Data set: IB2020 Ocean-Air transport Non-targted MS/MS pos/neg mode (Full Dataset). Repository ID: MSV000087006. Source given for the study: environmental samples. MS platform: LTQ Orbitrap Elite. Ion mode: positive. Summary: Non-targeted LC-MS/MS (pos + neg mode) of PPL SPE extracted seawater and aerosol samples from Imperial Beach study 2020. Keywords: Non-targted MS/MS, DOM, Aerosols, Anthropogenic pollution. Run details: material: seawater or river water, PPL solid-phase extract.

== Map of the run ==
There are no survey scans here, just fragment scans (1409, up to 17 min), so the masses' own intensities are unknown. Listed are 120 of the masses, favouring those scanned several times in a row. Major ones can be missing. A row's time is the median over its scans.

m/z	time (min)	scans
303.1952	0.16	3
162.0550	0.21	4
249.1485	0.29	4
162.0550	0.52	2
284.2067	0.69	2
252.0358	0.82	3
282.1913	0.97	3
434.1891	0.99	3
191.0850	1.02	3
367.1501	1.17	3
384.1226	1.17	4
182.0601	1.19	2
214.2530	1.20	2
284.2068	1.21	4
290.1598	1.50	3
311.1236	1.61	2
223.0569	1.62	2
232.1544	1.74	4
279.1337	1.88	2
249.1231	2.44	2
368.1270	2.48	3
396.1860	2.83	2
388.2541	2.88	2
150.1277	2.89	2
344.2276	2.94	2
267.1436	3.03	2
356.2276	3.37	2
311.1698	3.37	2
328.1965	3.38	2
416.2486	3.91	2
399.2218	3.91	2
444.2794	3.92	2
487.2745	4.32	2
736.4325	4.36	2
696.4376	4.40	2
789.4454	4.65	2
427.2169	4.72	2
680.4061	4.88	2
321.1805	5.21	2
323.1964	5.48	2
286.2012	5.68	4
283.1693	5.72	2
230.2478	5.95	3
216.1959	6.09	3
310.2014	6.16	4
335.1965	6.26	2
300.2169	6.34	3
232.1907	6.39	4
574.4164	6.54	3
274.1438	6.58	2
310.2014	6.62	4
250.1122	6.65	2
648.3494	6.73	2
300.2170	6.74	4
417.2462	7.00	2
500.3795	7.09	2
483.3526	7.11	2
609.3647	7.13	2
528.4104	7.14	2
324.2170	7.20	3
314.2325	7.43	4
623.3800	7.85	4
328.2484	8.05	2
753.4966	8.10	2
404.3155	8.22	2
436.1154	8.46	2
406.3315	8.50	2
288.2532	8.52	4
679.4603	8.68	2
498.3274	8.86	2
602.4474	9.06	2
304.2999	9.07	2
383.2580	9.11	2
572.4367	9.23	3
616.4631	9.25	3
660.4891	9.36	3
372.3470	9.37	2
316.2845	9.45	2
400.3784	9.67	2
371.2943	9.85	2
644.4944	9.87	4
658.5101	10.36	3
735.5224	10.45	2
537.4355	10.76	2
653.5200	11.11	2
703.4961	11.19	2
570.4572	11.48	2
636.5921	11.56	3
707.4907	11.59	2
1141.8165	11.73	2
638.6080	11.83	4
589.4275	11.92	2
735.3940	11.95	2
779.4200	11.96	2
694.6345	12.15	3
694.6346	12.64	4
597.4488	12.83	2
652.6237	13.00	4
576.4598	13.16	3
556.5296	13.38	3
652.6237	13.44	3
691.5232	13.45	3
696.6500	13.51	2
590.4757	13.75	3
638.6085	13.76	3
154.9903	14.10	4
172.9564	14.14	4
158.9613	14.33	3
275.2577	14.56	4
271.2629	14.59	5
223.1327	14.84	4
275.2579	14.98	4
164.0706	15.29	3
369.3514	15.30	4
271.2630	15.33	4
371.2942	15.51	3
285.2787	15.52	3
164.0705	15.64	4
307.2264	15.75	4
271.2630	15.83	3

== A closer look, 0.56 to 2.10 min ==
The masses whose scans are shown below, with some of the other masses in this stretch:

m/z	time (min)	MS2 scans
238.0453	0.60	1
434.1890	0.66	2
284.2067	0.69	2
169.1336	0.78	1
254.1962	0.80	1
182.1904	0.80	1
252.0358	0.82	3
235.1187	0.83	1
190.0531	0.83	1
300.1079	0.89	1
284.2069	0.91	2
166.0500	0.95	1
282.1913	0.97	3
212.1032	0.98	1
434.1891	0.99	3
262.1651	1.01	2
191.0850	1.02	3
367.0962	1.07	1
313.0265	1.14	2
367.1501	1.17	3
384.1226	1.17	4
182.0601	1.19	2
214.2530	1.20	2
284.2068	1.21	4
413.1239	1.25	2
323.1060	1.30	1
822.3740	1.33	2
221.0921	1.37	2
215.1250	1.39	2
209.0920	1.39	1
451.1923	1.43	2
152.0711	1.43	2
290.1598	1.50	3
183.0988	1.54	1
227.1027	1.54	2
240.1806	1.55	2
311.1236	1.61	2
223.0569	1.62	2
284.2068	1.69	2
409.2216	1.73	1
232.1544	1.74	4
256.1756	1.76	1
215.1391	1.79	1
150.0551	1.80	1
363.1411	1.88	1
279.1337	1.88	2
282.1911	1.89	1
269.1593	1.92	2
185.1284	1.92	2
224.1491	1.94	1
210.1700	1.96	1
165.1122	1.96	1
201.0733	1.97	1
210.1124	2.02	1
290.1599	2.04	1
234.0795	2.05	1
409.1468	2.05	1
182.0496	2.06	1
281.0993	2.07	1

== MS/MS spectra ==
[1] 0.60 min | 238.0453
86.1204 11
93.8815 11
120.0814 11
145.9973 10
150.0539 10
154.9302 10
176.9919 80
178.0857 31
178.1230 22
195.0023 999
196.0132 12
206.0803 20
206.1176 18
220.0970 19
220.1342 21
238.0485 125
Best ion formula, uncertain: C5H14NNaO6P+. The call may need more than this one scan. Estimated probability 0.79.
Possible structures for C5H14NO6P [M+Na]+ (probability): glycerol-3-phosphoethanolamine, NCCOP(=O)(O)OCC(O)CO 46% | something else 54%

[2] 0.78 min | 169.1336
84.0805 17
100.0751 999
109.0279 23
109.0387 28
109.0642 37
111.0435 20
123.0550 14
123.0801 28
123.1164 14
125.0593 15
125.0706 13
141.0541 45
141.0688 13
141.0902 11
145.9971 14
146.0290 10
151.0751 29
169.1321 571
Composition C9H17N2O+; not identified further. Estimated probability 0.99.

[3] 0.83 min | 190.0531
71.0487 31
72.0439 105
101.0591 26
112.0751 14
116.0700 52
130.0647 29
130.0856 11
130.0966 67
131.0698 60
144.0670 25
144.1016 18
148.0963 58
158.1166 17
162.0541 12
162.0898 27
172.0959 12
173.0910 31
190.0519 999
Low-mass fragments fit 131.0698 C6H11O3+, 116.0700 C5H10NO2+, 101.0591 C5H9O2+, 72.0439 C3H6NO+, 71.0487 C4H7O+.

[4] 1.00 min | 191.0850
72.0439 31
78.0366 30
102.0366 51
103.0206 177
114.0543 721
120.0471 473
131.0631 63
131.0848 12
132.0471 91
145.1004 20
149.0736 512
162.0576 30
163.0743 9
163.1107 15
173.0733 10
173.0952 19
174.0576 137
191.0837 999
Likely formula C7H14N2O2S ([M+H]+, ion C7H15N2O2S+). Estimated probability 0.90. Likely class: Carboxylic acids and derivatives.
Possible structures for C7H14N2O2S [M+H]+ (probability): S-[2-(3-aminopropanoylamino)ethyl] ethanethioate, CC(=O)SCCNC(=O)CCN 38% | CC(=O)NCCC(=O)SCCN (in silico) 4% | something else 58%

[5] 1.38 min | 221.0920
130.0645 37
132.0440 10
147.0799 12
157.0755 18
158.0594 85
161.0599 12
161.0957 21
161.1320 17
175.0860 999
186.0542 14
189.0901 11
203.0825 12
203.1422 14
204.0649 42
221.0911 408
Neutral losses: CH2O2 to 175.0860. Assigned ions: 204.0649 C11H10NO3+, 175.0860 C10H11N2O+, 158.0594 C10H8NO+. [M+H]+ of C11H12N2O3; best candidate, uncertain: Oxindolylalanine, NC(CC1C(=O)Nc2ccccc21)C(=O)O. Estimated probability 0.63.
Possible structures for C11H12N2O3 [M+H]+ (probability): Oxindolylalanine, NC(CC1C(=O)Nc2ccccc21)C(=O)O 63% | O=C(O)C1CC2c3ccccc3NOC2N1 4% | 2-(3-amino-2-oxo-3,4-dihydro-1H-quinolin-4-yl)acetic acid, NC1C(=O)Nc2ccccc2C1CC(=O)O 4% | O=C(O)C1CC2(O)c3ccccc3NC2N1 3% | something else 26%

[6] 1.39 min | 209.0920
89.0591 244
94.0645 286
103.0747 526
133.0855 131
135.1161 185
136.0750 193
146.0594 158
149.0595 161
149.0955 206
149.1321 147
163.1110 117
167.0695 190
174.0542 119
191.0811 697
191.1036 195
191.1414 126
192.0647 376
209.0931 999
Likely formula C10H12N2O3 ([M+H]+, ion C10H13N2O3+). Estimated probability 0.77.
Possible structures for C10H12N2O3 [M+H]+ (probability): Kynurenine, Nc1ccccc1C(=O)CC(N)C(=O)O 25% | something else 75%

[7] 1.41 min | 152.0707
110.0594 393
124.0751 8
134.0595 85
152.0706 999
Neutral losses: H2O to 134.0595, C2H2O to 110.0594. Likely Acetaminophen, CC(=O)Nc1ccc(O)cc1 (C8H9NO2, [M+H]+). Estimated probability 0.89.
Possible structures for C8H9NO2 [M+H]+ (probability): Acetaminophen, CC(=O)Nc1ccc(O)cc1 89% | something else 11%

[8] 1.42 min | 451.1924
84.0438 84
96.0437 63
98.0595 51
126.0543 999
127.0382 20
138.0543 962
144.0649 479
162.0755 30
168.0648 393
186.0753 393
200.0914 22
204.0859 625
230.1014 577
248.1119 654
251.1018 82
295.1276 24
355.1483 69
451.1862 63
Neutral losses: C8H13NO5 to 248.1119. Best ion formula, uncertain: C18H31N2O11+. Estimated probability 0.69.

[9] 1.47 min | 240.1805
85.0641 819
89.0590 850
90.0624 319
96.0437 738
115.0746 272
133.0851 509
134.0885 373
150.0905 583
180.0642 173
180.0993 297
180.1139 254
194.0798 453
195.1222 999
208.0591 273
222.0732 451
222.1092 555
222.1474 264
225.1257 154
Neutral losses: C2H7N to 195.1222. Composition C10H26NO5+; not identified further. This scan alone may not settle the call.

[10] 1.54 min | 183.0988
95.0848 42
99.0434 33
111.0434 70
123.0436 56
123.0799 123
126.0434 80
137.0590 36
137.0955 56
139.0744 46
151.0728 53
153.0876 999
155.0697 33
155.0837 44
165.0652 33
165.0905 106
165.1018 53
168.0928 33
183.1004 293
Neutral losses: CH2O to 153.0876. Low-mass fragments fit 123.0436 C7H7O2+, 111.0434 C6H7O2+. Candidate ion formulas, none certain: C8H16NaO3+, score 0.17.

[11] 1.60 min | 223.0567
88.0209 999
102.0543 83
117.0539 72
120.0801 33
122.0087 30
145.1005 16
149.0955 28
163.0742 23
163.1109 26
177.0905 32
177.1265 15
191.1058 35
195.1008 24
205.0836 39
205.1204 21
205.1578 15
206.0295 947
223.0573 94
Neutral losses: NH3 to 206.0295. [M+H]+ of C7H14N2O2S2; best candidate, uncertain: 2-amino-4-(dimethylcarbamothioylsulfanyl)butanoic acid, CN(C)C(=S)SCCC(N)C(=O)O. Estimated probability 0.53. Likely class: Carboxylic acids and derivatives.
Possible structures for C7H14N2O2S2 [M+H]+ (probability): 2-amino-4-(dimethylcarbamothioylsulfanyl)butanoic acid, CN(C)C(=S)SCCC(N)C(=O)O 53% | something else 47%

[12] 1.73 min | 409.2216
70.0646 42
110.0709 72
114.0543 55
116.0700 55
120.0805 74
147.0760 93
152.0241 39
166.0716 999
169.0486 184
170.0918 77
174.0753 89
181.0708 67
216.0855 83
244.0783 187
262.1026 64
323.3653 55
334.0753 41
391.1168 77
Low-mass fragments fit 174.0753 C7H12NO4+, 170.0918 C7H12N3O2+, 169.0486 C8H9O4+, 166.0716 C6H8N5O+, 147.0760 C5H11N2O3+.

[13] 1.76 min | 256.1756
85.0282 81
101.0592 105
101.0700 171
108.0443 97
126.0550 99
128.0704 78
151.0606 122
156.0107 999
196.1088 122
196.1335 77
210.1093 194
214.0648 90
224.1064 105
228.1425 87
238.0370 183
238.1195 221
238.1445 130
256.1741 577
Best ion formula, uncertain: C10H26NO6+. Another ion of the same compound would help confirm this.

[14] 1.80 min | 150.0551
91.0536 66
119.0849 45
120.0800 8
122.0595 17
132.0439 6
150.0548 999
Neutral losses: CO to 122.0595. Peaks explained: 122.0595 C7H8NO+, 91.0536 C7H7+. Likely formula C8H7NO2 ([M+H]+, ion C8H8NO2+). Estimated probability 0.70.
Possible structures for C8H7NO2 [M+H]+ (probability): 5,6-Dihydroxyindole, Oc1cc2cc[nH]c2cc1O 13% | 5-Hydroxyoxindole, O=C1Cc2cc(O)ccc2N1 3% | 3H-indole-2,3-diol, OC1=Nc2ccccc2C1O 3% | something else 81%

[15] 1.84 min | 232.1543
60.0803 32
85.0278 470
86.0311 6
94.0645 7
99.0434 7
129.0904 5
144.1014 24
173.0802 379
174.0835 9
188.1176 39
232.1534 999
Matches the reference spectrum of CAR 4:0: C11H21NO4, ion [M+H]+. The spectrum gives chain length, not branching or attachment site. Belongs to acylcarnitine.

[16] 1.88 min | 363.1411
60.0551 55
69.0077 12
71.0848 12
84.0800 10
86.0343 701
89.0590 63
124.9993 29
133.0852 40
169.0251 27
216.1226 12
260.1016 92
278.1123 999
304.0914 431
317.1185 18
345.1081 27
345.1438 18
Composition C12H28O10P+; not identified further. This scan alone may not settle the call.

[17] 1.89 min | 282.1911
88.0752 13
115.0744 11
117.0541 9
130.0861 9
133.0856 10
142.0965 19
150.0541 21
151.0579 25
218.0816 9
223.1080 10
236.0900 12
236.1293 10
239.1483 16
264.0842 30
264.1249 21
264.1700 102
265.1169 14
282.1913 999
Low-mass fragments fit 142.0965 C6H12N3O+, 133.0856 C6H13O3+, 88.0752 C4H10NO+.

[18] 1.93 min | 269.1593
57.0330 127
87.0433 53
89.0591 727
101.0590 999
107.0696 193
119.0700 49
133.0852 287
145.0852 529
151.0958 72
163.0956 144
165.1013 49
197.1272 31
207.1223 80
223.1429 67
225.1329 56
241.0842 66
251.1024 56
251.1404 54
Low-mass fragments fit 163.0956 C7H15O4+, 133.0852 C6H13O3+, 107.0696 C4H11O3+, 89.0591 C4H9O2+, 57.0330 C3H5O+. Often a marker: 133.0852 (polyethylene glycol unit), 89.0591 (polyethylene glycol unit); isomers are possible. Candidate ion formulas, none certain: C11H25O7+, score 0.81. If right, neutral C11H24O7, [M+H]+.

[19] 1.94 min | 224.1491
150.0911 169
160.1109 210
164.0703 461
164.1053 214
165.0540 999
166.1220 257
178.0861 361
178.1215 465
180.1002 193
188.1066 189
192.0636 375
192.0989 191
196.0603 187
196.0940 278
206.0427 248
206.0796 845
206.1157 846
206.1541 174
Unknown.

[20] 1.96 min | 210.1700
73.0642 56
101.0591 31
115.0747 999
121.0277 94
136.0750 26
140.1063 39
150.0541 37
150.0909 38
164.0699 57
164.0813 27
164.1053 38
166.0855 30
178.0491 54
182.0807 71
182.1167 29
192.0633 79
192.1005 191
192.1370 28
Best ion formula, uncertain: C9H24NO4+. Another ion of the same compound would help confirm this. Estimated probability 0.62.

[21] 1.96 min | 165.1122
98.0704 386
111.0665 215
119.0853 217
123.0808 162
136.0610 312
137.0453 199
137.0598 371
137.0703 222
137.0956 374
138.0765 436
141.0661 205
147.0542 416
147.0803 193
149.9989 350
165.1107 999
Composition C7H17O4+; not identified further. This scan alone may not settle the call.

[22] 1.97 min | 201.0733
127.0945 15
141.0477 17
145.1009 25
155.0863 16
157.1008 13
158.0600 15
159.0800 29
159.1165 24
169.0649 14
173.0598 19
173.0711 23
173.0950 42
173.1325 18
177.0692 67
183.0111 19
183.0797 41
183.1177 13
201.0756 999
Unknown.

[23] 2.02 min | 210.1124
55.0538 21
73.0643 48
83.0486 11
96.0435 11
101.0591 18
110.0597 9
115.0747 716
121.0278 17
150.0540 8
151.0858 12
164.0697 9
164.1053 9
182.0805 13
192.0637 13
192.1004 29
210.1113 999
Assigned product ions: 115.0747 C6H11O2+, 73.0643 C4H9O+. Composition C11H16NO3+; not identified further. Estimated probability 1.00.

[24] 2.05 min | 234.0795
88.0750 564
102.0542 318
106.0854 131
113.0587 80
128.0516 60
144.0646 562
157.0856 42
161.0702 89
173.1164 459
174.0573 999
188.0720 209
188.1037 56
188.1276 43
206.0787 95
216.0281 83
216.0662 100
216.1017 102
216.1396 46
Neutral losses: CH2O2 to 188.0720, C2H4O2 to 174.0573. Low-mass fragments fit 144.0646 C6H10NO3+, 113.0587 C6H9O2+, 106.0854 C4H12NO2+, 102.0542 C4H8NO2+, 88.0750 C4H10NO+. Candidate ion formulas, none certain: C9H16NO4S+, score 0.91. If right, neutral C9H15NO4S, [M+H]+.

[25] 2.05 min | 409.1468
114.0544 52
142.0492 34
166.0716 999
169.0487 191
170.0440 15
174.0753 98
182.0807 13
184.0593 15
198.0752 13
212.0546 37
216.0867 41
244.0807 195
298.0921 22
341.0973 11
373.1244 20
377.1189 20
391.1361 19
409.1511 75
Low-mass fragments fit 174.0753 C7H12NO4+, 169.0487 C8H9O4+, 166.0716 C6H8N5O+, 114.0544 C5H8NO2+. Candidate ion formulas, none certain: C16H21N6O7+, score 0.51. If right, neutral C16H20N6O7, [M+H]+.

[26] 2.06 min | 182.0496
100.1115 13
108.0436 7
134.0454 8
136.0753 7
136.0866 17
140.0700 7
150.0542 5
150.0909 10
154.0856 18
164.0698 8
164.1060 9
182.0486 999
Neutral losses: CH4S to 134.0454. Best ion formula, uncertain: C6H8N5S+. The call may need more than this one scan.

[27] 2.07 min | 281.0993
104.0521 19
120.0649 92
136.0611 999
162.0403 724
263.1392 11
Assigned product ions: 162.0403 C6H4N5O+, 136.0611 C5H6N5+. [M+H]+ of C10H12N6O4; best candidate, uncertain: 3-hydroxy-2-(7H-purin-6-ylcarbamoylamino)butanoic acid, CC(O)C(NC(=O)Nc1ncnc2nc[nH]c12)C(=O)O. Estimated probability 0.66.
Possible structures for C10H12N6O4 [M+H]+ (probability): 3-hydroxy-2-(7H-purin-6-ylcarbamoylamino)butanoic acid, CC(O)C(NC(=O)Nc1ncnc2nc[nH]c12)C(=O)O 66% | something else 34%

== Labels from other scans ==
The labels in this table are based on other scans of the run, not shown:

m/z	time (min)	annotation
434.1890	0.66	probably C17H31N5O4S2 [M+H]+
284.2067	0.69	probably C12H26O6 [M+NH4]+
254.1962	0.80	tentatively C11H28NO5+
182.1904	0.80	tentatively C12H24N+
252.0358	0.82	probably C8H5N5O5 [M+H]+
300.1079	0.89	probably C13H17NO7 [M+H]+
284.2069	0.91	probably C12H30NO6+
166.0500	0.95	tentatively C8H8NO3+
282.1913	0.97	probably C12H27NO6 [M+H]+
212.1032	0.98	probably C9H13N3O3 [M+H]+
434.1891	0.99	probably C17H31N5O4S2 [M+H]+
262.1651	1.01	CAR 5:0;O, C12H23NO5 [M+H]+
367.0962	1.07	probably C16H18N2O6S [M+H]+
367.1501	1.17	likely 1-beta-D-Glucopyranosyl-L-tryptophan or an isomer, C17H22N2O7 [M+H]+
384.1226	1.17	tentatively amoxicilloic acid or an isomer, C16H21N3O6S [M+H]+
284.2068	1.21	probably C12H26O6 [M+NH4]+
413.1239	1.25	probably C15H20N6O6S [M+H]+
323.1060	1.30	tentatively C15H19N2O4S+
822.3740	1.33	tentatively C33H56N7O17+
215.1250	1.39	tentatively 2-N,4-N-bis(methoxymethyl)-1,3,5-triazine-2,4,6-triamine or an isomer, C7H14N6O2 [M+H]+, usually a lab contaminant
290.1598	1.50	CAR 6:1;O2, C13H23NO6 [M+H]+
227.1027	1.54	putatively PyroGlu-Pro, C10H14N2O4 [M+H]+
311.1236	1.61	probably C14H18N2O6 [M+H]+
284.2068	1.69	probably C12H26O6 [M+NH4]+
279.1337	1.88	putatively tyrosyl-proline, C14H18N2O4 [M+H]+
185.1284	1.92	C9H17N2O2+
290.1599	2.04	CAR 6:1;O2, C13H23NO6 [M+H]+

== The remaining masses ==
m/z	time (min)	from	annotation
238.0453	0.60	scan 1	tentatively C5H14NNaO6P+
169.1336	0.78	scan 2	C9H17N2O+
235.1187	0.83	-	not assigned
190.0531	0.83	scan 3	not assigned
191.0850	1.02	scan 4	probably C7H14N2O2S [M+H]+
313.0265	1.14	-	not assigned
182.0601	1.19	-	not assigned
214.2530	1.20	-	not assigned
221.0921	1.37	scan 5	tentatively Oxindolylalanine, C11H12N2O3 [M+H]+
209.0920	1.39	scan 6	probably C10H12N2O3 [M+H]+
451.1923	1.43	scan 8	tentatively C18H31N2O11+
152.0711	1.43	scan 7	likely Acetaminophen, C8H9NO2 [M+H]+
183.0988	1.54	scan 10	not assigned
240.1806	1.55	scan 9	probably C10H26NO5+
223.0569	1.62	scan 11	tentatively 2-amino-4-(dimethylcarbamothioylsulfanyl)butanoic acid, C7H14N2O2S2 [M+H]+
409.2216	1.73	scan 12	not assigned
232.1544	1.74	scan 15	putatively CAR 4:0, C11H21NO4 [M+H]+
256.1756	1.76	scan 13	tentatively C10H26NO6+, in a PEG-type series, so probably a contaminant
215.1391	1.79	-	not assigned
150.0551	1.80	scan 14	probably C8H7NO2 [M+H]+
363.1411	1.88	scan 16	probably C12H28O10P+
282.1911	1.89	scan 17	not assigned
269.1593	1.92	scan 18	not assigned
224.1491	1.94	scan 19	not assigned
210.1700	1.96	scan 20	tentatively C9H24NO4+
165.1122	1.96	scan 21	probably C7H17O4+
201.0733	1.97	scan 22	not assigned
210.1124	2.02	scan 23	C11H16NO3+
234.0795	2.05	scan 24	not assigned
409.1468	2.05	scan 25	not assigned
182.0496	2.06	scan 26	tentatively C6H8N5S+
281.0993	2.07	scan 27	tentatively 3-hydroxy-2-(7H-purin-6-ylcarbamoylamino)butanoic acid, C10H12N6O4 [M+H]+